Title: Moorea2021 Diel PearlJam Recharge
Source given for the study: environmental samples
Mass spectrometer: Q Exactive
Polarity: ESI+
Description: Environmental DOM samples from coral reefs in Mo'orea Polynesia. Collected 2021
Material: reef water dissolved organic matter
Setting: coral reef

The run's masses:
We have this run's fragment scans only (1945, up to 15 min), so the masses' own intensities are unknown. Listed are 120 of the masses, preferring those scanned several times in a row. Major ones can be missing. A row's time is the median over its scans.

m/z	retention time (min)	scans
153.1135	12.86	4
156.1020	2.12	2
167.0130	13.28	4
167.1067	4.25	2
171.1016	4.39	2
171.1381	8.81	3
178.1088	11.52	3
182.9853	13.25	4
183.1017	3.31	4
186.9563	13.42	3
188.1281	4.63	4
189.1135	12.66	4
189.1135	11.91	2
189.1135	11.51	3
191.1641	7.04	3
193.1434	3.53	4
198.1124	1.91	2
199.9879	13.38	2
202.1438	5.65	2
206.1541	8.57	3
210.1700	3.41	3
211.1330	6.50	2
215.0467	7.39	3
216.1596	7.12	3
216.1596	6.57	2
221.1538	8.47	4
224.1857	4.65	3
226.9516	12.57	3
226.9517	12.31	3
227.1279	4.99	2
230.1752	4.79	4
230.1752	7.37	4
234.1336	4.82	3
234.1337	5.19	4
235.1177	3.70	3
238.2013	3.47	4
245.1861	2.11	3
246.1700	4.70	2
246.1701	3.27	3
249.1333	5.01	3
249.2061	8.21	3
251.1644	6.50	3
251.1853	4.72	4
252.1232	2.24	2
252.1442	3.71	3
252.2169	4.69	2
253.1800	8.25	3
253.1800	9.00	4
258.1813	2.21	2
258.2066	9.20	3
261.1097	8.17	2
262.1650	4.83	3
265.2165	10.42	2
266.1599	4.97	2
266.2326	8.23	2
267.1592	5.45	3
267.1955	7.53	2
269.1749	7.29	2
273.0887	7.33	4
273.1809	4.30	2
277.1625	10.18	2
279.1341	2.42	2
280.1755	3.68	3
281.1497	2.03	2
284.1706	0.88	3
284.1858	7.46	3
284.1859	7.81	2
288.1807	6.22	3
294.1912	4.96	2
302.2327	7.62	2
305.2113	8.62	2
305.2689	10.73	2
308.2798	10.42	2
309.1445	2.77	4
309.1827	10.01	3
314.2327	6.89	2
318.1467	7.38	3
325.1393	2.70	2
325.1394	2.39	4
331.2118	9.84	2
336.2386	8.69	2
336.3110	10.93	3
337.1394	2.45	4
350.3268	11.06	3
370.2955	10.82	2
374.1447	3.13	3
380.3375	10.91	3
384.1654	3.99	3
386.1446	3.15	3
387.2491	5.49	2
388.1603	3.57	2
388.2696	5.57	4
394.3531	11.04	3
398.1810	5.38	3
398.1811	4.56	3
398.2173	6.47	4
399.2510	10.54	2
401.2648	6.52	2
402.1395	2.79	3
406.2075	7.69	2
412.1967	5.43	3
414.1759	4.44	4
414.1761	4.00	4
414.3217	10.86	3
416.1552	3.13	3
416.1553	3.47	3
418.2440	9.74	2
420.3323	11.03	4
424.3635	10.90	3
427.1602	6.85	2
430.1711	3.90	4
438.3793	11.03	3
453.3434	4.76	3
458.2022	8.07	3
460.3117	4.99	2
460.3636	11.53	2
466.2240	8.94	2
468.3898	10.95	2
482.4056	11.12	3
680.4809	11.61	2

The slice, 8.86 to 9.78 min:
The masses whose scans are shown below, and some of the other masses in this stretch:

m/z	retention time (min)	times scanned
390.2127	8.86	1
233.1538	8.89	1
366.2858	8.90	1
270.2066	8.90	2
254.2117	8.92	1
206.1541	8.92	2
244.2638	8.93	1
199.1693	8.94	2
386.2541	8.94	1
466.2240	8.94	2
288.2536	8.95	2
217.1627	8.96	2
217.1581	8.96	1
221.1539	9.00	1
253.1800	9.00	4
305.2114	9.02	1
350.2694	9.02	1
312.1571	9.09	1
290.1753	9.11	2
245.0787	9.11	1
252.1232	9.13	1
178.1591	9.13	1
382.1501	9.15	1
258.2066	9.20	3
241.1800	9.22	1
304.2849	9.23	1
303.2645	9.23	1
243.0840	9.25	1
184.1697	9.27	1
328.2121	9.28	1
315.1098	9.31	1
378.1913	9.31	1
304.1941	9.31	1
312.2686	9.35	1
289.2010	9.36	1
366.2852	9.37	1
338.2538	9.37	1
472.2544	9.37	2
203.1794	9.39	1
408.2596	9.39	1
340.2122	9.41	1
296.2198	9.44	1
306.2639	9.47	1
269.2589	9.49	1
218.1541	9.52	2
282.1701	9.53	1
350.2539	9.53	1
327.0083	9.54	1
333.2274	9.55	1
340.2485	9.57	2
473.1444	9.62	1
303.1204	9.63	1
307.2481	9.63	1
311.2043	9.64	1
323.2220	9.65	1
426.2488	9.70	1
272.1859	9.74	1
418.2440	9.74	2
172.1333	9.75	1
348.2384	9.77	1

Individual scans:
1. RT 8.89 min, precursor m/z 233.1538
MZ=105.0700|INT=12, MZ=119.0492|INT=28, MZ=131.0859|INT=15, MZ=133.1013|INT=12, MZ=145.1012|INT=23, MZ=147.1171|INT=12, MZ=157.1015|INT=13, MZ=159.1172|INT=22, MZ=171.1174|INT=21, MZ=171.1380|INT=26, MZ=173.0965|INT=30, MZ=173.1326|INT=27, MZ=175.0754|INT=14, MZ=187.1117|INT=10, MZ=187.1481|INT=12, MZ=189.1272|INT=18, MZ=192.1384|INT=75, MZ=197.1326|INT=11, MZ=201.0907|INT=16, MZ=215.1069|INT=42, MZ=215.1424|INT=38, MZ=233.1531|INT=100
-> Ion formula C15H21O2+; adduct and structure open.
Peak formulas, by exact mass: 233.1531 = C15H21O2+ (precursor); 215.1424 = C15H19O+ loss of H2O; 197.1326 = C15H17+ loss of 2 H2O; 189.1272 = C13H17O+ loss of C2H4O; 187.1481 = C14H19+ loss of CH2O2; 187.1117 = C13H15O+ loss of C2H6O; 175.0754 = C11H11O2+ loss of C4H10; 173.1326 = C13H17+ loss of C2H4O2; 173.0965 = C12H13O+ loss of C3H8O; 171.1174 = C13H15+ loss of C2H6O2; 159.1172 = C12H15+ loss of C3H6O2; 157.1015 = C12H13+ loss of C3H8O2; 147.1171 = C11H15+ loss of C4H6O2; 145.1012 = C11H13+ loss of C4H8O2; 133.1013 = C10H13+; 131.0859 = C10H11+; 119.0492 = C8H7O+; 105.0700 = C8H9+

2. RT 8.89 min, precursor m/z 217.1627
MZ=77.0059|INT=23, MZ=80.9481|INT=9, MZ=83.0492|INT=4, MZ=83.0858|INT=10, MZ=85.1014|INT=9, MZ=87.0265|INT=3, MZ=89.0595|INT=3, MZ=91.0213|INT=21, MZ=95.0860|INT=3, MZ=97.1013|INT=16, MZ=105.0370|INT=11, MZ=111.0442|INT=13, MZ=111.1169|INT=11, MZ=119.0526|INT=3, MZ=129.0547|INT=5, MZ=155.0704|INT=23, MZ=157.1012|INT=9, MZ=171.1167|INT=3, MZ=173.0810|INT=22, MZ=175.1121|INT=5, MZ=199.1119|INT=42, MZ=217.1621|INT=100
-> Best ion formula, uncertain: C12H25OS+. This spectrum alone may not be enough to confirm it.

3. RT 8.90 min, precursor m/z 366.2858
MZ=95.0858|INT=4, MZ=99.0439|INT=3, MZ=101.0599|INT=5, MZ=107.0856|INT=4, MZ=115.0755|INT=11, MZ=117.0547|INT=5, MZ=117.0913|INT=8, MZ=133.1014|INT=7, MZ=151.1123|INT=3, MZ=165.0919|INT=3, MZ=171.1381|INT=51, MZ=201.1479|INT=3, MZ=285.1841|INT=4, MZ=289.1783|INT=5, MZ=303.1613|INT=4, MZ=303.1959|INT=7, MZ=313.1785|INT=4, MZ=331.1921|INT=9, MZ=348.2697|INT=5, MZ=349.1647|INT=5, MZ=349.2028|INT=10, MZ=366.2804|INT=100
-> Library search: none. Ranked ion formulas (unconfirmed): C18H40NO6+ 0.31. By mass alone: 151.1123 C10H15O+, 133.1014 C10H13+, 117.0913 C6H13O2+, 117.0547 C5H9O3+, 115.0755 C6H11O2+, 107.0856 C8H11+, 101.0599 C5H9O2+, 99.0439 C5H7O2+, 95.0858 C7H11+.

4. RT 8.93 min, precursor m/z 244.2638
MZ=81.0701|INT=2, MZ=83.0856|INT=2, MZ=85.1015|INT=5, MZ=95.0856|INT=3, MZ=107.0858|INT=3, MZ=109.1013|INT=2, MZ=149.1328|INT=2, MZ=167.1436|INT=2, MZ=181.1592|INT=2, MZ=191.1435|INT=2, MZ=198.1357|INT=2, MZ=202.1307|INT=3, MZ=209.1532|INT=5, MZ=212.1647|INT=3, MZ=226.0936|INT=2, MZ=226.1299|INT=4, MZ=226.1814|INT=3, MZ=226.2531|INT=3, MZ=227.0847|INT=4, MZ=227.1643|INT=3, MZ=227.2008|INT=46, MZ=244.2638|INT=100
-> Best ion formula, uncertain: C15H34NO+. This spectrum alone may not be enough to confirm it.

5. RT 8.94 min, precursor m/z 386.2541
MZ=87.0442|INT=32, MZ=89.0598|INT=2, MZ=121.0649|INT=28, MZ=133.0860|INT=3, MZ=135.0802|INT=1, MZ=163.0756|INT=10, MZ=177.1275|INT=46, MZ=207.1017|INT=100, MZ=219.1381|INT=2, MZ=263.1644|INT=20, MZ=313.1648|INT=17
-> Likely Cc1cc(CCC(=O)OCCOCCOCCO)cc(C(C)(C)C)c1O (C20H32O6, [M+NH4]+).
Peak formulas, by exact mass: 313.1648 = C16H25O6+ (*c1cc(CCC(=O)OCCOCCOCCO)cc(C)c1O); 207.1017 = C12H15O3+; 177.1275 = C12H17O+ (*Cc1cc(C)c(O)c(C(C)(C)C)c1); 163.0756 = C10H11O2+; 121.0649 = C8H9O+; 87.0442 = C4H7O2+
Structure candidates for C20H32O6 [M+NH4]+, most likely first: Cc1cc(CCC(=O)OCCOCCOCCO)cc(C(C)(C)C)c1O 0.80; other 0.20

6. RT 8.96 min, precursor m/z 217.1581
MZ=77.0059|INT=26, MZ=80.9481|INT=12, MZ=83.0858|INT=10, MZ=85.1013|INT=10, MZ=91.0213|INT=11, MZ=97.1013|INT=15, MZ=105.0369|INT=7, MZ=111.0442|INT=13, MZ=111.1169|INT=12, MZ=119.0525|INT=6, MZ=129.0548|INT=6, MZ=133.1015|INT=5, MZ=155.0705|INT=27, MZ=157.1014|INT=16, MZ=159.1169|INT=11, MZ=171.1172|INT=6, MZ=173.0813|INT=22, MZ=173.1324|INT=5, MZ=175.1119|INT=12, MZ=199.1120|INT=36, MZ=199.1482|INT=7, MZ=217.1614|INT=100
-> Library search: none. Formula: undetermined. Neutral losses: H2O to 199.1482, C3H6 to 175.1119, C2H6O to 171.1172. By mass alone: 173.1324 C13H17+, 171.1172 C13H15+, 159.1169 C12H15+, 157.1014 C12H13+, 133.1015 C10H13+, 111.1169 C8H15+, 97.1013 C7H13+, 85.1013 C6H13+, 83.0858 C6H11+.

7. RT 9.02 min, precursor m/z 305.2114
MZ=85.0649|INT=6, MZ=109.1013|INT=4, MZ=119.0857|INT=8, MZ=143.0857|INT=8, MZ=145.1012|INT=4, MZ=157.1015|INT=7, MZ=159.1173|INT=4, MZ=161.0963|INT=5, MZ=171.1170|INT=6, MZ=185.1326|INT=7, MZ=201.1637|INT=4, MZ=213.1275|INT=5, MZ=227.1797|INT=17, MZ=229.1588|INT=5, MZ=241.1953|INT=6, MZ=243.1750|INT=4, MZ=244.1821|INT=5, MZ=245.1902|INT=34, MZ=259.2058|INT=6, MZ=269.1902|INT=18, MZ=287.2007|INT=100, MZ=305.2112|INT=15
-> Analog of 17alpha-hydroxyprogesterone (CC(=O)C1(O)CCC2C3CC=C4CC(=O)CCC4(C)C3CCC21C); mass difference -26.0157, -C2H2. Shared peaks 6, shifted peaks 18. So [M+H]+ of C19H28O3. The formula is firmer than the structure.
Peak formulas, by exact mass: 305.2112 = C19H29O3+ (precursor); 287.2007 = C19H27O2+ loss of H2O; 269.1902 = C19H25O+ loss of 2 H2O; 259.2058 = C18H27O+ loss of CH2O2; 245.1902 = C17H25O+ loss of C2H4O2; 243.1750 = C17H23O+ loss of C2H6O2; 241.1953 = C18H25+ loss of CH2O2 + H2O; 229.1588 = C16H21O+ loss of C3H8O2; 227.1797 = C17H23+ loss of C2H6O3; 201.1637 = C15H21+; 185.1326 = C14H17+; 171.1170 = C13H15+; 159.1173 = C12H15+; 157.1015 = C12H13+; 145.1012 = C11H13+; 119.0857 = C9H11+

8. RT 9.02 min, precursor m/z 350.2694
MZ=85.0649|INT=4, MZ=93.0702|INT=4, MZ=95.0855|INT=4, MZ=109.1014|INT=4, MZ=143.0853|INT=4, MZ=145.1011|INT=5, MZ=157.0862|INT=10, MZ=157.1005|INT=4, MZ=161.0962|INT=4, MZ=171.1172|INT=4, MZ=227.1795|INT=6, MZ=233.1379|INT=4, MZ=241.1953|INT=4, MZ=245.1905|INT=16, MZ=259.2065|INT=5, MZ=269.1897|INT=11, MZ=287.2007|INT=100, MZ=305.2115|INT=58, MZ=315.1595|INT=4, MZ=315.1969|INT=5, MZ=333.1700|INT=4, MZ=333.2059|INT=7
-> Ion formula C21H36NO3+; adduct and structure open.
Peak formulas, by exact mass: 305.2115 = C19H29O3+ loss of C2H7N; 287.2007 = C19H27O2+; 269.1897 = C19H25O+; 259.2065 = C18H27O+ loss of C3H9NO2; 245.1905 = C17H25O+; 171.1172 = C13H15+; 161.0962 = C11H13O+; 157.0862 = C8H13O3+; 145.1011 = C11H13+; 93.0702 = C7H9+; 85.0649 = C5H9O+

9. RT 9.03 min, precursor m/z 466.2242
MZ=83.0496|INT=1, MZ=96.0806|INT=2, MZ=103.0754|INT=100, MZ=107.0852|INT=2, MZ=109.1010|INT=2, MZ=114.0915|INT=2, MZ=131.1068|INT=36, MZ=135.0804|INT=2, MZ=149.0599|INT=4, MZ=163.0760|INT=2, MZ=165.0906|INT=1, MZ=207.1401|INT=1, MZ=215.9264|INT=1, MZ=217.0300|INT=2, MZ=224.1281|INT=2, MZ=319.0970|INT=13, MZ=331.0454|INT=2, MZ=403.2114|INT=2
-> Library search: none. Ranked ion formulas (unconfirmed): C27H32NO6+ 0.19. By mass alone: 131.1068 C7H15O2+, 103.0754 C5H11O2+.

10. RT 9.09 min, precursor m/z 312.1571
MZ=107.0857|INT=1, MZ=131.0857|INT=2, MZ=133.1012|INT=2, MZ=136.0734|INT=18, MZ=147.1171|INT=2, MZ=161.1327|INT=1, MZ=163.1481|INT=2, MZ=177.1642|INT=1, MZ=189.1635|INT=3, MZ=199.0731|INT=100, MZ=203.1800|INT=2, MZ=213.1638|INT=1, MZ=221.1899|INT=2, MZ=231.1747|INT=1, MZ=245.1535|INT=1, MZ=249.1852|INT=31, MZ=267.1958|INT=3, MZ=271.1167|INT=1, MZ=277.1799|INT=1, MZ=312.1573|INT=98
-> Best ion formula, uncertain: C17H23NNaO3+.
Peak formulas, by exact mass: 312.1573 = C17H23NNaO3+ (precursor); 199.0731 = C11H12NaO2+; 136.0734 = C6H11NNaO+

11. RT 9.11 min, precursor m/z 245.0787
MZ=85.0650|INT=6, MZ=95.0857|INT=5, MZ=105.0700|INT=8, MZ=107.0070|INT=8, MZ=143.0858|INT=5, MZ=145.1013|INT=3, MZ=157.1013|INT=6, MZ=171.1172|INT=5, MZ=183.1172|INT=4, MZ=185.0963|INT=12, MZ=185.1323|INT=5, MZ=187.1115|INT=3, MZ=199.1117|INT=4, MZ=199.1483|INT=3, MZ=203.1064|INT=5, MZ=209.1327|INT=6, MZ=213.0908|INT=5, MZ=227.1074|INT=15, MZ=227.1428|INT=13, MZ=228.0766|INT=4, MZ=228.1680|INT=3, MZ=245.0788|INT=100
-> Best ion formula, uncertain: C12H14NaO4+. A better scan would help confirm this.

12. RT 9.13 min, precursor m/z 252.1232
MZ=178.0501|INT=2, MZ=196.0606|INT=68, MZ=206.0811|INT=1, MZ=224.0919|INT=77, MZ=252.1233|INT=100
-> Likely CCOC(=O)c1cc(C(=O)OCC)c(C)nc1C (C13H17NO4, [M+H]+).
Peak formulas, by exact mass: 252.1233 = C13H18NO4+ (precursor); 224.0919 = C11H14NO4+ loss of C2H4; 196.0606 = C9H10NO4+ loss of C4H8
Structure candidates for C13H17NO4 [M+H]+, most likely first: CCOC(=O)c1cc(C(=O)OCC)c(C)nc1C 0.73; diethyl 2-ethylpyridine-3,5-dicarboxylate, CCOC(=O)c1cnc(CC)c(C(=O)OCC)c1 0.08; other 0.19

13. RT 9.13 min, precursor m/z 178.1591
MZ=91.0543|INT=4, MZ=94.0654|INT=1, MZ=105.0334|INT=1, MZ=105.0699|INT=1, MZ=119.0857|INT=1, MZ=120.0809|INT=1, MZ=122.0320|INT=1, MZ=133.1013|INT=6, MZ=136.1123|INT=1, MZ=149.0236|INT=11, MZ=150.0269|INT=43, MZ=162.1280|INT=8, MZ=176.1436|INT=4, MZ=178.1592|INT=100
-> Ion formula C12H20N+; adduct and structure open.

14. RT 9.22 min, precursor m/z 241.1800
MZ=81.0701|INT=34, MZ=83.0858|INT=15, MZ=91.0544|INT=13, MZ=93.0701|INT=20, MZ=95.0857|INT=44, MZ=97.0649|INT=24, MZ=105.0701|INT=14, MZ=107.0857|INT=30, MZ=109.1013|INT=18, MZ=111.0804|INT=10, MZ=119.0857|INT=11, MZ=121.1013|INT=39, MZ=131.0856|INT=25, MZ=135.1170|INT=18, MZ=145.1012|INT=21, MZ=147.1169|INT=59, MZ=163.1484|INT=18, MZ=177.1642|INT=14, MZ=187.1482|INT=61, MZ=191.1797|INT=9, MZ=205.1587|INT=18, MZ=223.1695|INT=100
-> Tentatively the lipid FA 14:2;O (C14H24O3, [M+H]+).
Peak formulas, by exact mass: 223.1695 = C14H23O2+ loss of H2O; 205.1587 = C14H21O+ loss of 2 H2O; 187.1482 = C14H19+ loss of 3 H2O; 177.1642 = C13H21+ loss of CH2O2 + H2O; 163.1484 = C12H19+ loss of C2H6O3; 147.1169 = C11H15+; 145.1012 = C11H13+; 135.1170 = C10H15+; 131.0856 = C10H11+; 121.1013 = C9H13+; 119.0857 = C9H11+; 111.0804 = C7H11O+; 109.1013 = C8H13+; 107.0857 = C8H11+; 105.0701 = C8H9+; 97.0649 = C6H9O+; 95.0857 = C7H11+; 93.0701 = C7H9+; 91.0544 = C7H7+; 83.0858 = C6H11+; 81.0701 = C6H9+

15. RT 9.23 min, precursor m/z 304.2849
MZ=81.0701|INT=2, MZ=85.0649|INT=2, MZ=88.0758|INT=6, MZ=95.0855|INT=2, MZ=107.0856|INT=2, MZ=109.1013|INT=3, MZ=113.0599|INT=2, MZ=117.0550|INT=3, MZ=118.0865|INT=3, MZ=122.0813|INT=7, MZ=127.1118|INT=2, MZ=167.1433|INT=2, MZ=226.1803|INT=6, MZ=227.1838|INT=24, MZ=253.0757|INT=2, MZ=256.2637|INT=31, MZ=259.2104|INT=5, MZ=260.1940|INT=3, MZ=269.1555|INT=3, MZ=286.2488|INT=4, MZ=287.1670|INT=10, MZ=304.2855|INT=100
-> Tentatively N,N-bis(2-hydroxyethyl)tridecan-1-amine oxide, CCCCCCCCCCCCC[N+]([O-])(CCO)CCO or a related isomer (C17H37NO3, [M+H]+). Class: Organonitrogen compounds. A better scan would help confirm this.
Peak formulas, by exact mass: 304.2855 = C17H38NO3+ (precursor); 256.2637 = C16H34NO+ loss of CH4O2; 167.1433 = C11H19O+; 127.1118 = C8H15O+; 122.0813 = C4H12NO3+; 118.0865 = C5H12NO2+; 117.0550 = C5H9O3+; 113.0599 = C6H9O2+; 109.1013 = C8H13+; 107.0856 = C8H11+; 95.0855 = C7H11+; 88.0758 = C4H10NO+; 85.0649 = C5H9O+; 81.0701 = C6H9+

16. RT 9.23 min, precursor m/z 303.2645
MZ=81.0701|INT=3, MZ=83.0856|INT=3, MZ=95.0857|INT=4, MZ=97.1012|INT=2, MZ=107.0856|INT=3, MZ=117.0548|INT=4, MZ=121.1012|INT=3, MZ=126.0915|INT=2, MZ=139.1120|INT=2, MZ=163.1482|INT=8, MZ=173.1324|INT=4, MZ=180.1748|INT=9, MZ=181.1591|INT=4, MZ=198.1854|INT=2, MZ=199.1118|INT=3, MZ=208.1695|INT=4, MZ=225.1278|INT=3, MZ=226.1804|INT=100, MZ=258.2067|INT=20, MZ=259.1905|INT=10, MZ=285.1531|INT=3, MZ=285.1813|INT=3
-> Best ion formula, uncertain: C16H35N2O3+.
Peak formulas, by exact mass: 258.2067 = C14H28NO3+ loss of C2H7N; 226.1804 = C13H24NO2+; 163.1482 = C12H19+; 117.0548 = C5H9O3+

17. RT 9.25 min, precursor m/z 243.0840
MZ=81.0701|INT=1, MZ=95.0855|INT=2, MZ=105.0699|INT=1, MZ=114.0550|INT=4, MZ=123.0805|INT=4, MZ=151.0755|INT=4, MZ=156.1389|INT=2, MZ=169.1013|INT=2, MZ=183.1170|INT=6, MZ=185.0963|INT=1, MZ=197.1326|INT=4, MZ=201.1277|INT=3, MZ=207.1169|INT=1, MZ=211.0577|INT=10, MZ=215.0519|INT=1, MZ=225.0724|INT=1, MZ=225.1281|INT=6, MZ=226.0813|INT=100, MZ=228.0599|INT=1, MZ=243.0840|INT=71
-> Best ion formula, uncertain: C15H15OS+.
Peak formulas, by exact mass: 243.0840 = C15H15OS+ (precursor); 226.0813 = C15H14S+•; 211.0577 = C14H11S+ loss of CH4O; 183.1170 = C14H15+ loss of COS; 123.0805 = C8H11O+
Structure candidates for C15H14OS [M+H]+, most likely first: 2-ethyl-8-methyldibenzothiophene 5-oxide, CCc1ccc2c(c1)-c1cc(C)ccc1S2=O 0.15; 9,9-dimethylthioxanthene 10-oxide, CC1(C)c2ccccc2S(=O)c2ccccc21 0.11; 3-ethyl-7-methyldibenzothiophene 5-oxide, CCc1ccc2c(c1)S(=O)c1cc(C)ccc1-2 0.04; other 0.70

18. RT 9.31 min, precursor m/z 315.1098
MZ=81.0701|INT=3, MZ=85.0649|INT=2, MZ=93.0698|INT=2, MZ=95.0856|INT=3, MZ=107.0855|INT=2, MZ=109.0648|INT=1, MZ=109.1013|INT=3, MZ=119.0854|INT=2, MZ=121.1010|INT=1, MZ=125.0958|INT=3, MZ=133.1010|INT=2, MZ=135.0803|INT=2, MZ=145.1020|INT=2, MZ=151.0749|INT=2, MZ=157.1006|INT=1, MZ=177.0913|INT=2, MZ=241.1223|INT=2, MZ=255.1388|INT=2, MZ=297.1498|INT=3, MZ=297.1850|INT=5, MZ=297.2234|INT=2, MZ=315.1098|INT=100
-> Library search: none. Formula: undetermined. By mass alone: 135.0803 C9H11O+, 133.1010 C10H13+, 125.0958 C8H13O+, 121.1010 C9H13+, 119.0854 C9H11+, 109.1013 C8H13+, 109.0648 C7H9O+, 107.0855 C8H11+, 95.0856 C7H11+, 93.0698 C7H9+, 85.0649 C5H9O+, 81.0701 C6H9+.

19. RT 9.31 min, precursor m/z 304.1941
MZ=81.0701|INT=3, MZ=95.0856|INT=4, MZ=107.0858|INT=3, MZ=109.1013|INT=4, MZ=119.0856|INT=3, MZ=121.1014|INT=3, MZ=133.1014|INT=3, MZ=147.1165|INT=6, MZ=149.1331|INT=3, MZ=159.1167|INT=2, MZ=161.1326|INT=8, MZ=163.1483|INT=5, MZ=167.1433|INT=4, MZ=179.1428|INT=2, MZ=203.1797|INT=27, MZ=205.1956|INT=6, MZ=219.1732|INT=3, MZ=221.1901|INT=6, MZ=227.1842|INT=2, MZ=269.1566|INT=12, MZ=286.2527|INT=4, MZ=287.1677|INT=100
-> Ion formula C15H30NO3S+; adduct and structure open.
Peak formulas, by exact mass: 287.1677 = C15H27O3S+ loss of NH3; 269.1566 = C15H25O2S+ loss of H2O + NH3; 221.1901 = C15H25O+; 205.1956 = C15H25+; 203.1797 = C15H23+; 163.1483 = C12H19+; 161.1326 = C12H17+; 147.1165 = C11H15+; 109.1013 = C8H13+; 95.0856 = C7H11+

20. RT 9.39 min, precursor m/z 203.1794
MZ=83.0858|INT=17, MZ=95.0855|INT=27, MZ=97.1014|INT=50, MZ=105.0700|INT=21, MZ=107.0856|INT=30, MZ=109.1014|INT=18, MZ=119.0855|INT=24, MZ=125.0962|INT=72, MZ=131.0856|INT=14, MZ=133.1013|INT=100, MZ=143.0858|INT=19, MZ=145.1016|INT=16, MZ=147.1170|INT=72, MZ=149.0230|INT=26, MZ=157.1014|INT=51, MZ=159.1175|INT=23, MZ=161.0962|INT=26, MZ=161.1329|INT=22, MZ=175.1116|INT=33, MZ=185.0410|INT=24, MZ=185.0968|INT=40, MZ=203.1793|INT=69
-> Ion formula C15H23+; adduct and structure open.
Peak formulas, by exact mass: 203.1793 = C15H23+ (precursor); 161.1329 = C12H17+ loss of C3H6; 159.1175 = C12H15+ loss of C3H8; 147.1170 = C11H15+ loss of C4H8; 145.1016 = C11H13+ loss of C4H10; 133.1013 = C10H13+ loss of C5H10; 131.0856 = C10H11+ loss of C5H12; 119.0855 = C9H11+ loss of C6H12; 109.1014 = C8H13+ loss of C7H10; 107.0856 = C8H11+ loss of C7H12; 105.0700 = C8H9+ loss of C7H14; 97.1014 = C7H13+; 95.0855 = C7H11+; 83.0858 = C6H11+

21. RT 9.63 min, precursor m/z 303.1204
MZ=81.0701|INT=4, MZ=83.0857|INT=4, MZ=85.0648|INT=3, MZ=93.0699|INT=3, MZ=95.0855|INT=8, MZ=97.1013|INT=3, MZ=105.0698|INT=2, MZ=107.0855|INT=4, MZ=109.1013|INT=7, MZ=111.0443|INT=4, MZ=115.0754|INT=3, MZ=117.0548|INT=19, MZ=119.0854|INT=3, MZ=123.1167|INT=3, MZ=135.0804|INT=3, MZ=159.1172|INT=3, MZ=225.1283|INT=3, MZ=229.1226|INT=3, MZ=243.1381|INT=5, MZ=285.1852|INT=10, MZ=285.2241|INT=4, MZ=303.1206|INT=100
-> C15H20NaO5+; most likely C15H20O5 as [M+Na]+. No structure assigned.
Peak formulas, by exact mass: 303.1206 = C15H20NaO5+ (precursor); 229.1226 = C15H17O2+; 159.1172 = C12H15+; 135.0804 = C9H11O+; 123.1167 = C9H15+; 119.0854 = C9H11+; 117.0548 = C5H9O3+; 115.0754 = C6H11O2+; 111.0443 = C6H7O2+; 109.1013 = C8H13+; 107.0855 = C8H11+; 105.0698 = C8H9+; 97.1013 = C7H13+; 95.0855 = C7H11+; 93.0699 = C7H9+; 85.0648 = C5H9O+; 83.0857 = C6H11+; 81.0701 = C6H9+

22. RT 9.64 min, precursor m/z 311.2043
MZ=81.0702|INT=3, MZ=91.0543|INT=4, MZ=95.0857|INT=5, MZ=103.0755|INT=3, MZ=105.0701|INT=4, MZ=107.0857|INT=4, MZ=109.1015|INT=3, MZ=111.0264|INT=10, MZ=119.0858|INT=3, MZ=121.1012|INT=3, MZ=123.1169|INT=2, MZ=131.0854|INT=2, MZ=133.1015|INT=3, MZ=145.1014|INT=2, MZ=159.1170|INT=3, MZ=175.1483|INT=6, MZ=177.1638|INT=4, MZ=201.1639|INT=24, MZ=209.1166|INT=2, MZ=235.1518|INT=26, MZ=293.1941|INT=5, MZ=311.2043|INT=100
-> Formula only (level 4): ion C18H31O2S+; adduct uncertain.
Peak formulas, by exact mass: 311.2043 = C18H31O2S+ (precursor); 293.1941 = C18H29OS+ loss of H2O; 235.1518 = C15H23S+ loss of C3H8O2; 201.1639 = C15H21+; 177.1638 = C13H21+; 175.1483 = C13H19+; 159.1170 = C12H15+; 145.1014 = C11H13+; 133.1015 = C10H13+; 131.0854 = C10H11+; 123.1169 = C9H15+; 121.1012 = C9H13+; 119.0858 = C9H11+; 111.0264 = C6H7S+; 109.1015 = C8H13+; 107.0857 = C8H11+; 105.0701 = C8H9+; 103.0755 = C5H11O2+; 95.0857 = C7H11+; 91.0543 = C7H7+; 81.0702 = C6H9+

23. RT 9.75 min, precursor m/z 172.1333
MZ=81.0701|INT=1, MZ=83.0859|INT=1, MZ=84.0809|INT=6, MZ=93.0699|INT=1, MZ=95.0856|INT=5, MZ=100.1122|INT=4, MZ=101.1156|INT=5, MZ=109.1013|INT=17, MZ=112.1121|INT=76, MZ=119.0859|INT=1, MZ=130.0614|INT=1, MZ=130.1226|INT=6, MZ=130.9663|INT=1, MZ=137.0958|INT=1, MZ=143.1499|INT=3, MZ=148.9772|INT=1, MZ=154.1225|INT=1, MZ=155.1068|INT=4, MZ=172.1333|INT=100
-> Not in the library, but it fragments like Imagabalin (CCCC(C)CC(N)CC(=O)O) offset by -2.0157 = -H2. (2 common, 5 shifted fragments) That gives C9H17NO2 ([M+H]+). The scaffold is a hypothesis.
Peak formulas, by exact mass: 172.1333 = C9H18NO2+ (precursor); 137.0958 = C9H13O+ loss of H2O + NH3; 119.0859 = C9H11+ loss of 2 H2O + NH3; 112.1121 = C7H14N+ loss of C2H4O2; 109.1013 = C8H13+ loss of CH5NO2; 95.0856 = C7H11+ loss of C2H7NO2; 93.0699 = C7H9+; 81.0701 = C6H9+ loss of C3H9NO2

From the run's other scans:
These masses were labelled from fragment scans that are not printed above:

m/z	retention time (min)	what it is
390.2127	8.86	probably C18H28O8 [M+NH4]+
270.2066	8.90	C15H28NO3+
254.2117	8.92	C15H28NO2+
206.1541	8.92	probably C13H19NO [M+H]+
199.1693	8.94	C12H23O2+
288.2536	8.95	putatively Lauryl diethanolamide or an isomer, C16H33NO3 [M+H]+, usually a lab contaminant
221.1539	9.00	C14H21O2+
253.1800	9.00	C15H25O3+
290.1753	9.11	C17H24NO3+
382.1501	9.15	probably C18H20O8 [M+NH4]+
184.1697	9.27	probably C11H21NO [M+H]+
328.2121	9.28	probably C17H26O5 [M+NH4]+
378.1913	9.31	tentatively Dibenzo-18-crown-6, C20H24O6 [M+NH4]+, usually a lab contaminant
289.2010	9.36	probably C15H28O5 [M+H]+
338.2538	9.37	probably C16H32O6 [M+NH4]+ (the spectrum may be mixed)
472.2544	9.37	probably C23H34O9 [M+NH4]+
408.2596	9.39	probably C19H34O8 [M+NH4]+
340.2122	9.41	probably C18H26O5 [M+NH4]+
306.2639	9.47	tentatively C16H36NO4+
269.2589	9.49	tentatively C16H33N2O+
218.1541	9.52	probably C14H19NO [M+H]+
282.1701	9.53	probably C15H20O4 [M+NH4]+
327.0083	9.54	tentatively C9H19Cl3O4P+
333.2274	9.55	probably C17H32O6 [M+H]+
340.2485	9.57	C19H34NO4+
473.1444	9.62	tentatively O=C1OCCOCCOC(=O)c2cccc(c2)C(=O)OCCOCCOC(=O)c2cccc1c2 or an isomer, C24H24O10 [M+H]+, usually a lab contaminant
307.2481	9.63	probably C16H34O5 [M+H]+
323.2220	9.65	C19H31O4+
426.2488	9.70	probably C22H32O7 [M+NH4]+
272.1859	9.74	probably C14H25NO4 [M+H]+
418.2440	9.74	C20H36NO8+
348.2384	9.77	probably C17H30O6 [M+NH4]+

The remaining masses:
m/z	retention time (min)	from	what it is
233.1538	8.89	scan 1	C15H21O2+
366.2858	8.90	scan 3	no label
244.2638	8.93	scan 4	tentatively C15H34NO+
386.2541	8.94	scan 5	likely Cc1cc(CCC(=O)OCCOCCOCCO)cc(C(C)(C)C)c1O, C20H32O6 [M+NH4]+, usually a lab contaminant
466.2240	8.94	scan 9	no label
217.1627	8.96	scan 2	tentatively C12H25OS+
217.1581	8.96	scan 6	no label
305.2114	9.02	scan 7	probably C19H28O3 [M+H]+
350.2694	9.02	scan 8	C21H36NO3+
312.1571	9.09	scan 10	tentatively C17H23NNaO3+
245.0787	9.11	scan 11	tentatively C12H14NaO4+
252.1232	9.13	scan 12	likely CCOC(=O)c1cc(C(=O)OCC)c(C)nc1C, C13H17NO4 [M+H]+
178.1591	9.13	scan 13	probably C12H20N+
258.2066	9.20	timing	probably [M+NH4]+ of the molecule that gives 241.1800 (tentatively FA 14:2;O)
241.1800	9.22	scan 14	tentatively FA 14:2;O, C14H24O3 [M+H]+
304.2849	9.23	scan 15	tentatively N,N-bis(2-hydroxyethyl)tridecan-1-amine oxide or an isomer, C17H37NO3 [M+H]+, usually a lab contaminant
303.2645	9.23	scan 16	tentatively C16H35N2O3+
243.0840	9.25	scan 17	tentatively C15H15OS+
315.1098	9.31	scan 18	no label
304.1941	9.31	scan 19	C15H30NO3S+
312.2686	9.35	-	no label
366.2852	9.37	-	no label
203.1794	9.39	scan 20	C15H23+
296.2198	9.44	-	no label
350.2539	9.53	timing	probably [M+NH4]+ of the molecule that gives 333.2274 (C17H32O6)
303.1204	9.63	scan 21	probably C15H20O5 [M+Na]+
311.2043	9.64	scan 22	C18H31O2S+
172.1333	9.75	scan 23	probably C9H17NO2 [M+H]+

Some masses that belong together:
- At 9.22 min, 2 masses probably come from one molecule, tentatively FA 14:2;O (C14H24O3): 241.1800 [M+H]+ and 258.2066 [M+NH4]+.
- At 9.55 min, 2 masses probably come from one molecule, C17H32O6: 333.2274 [M+H]+ and 350.2539 [M+NH4]+.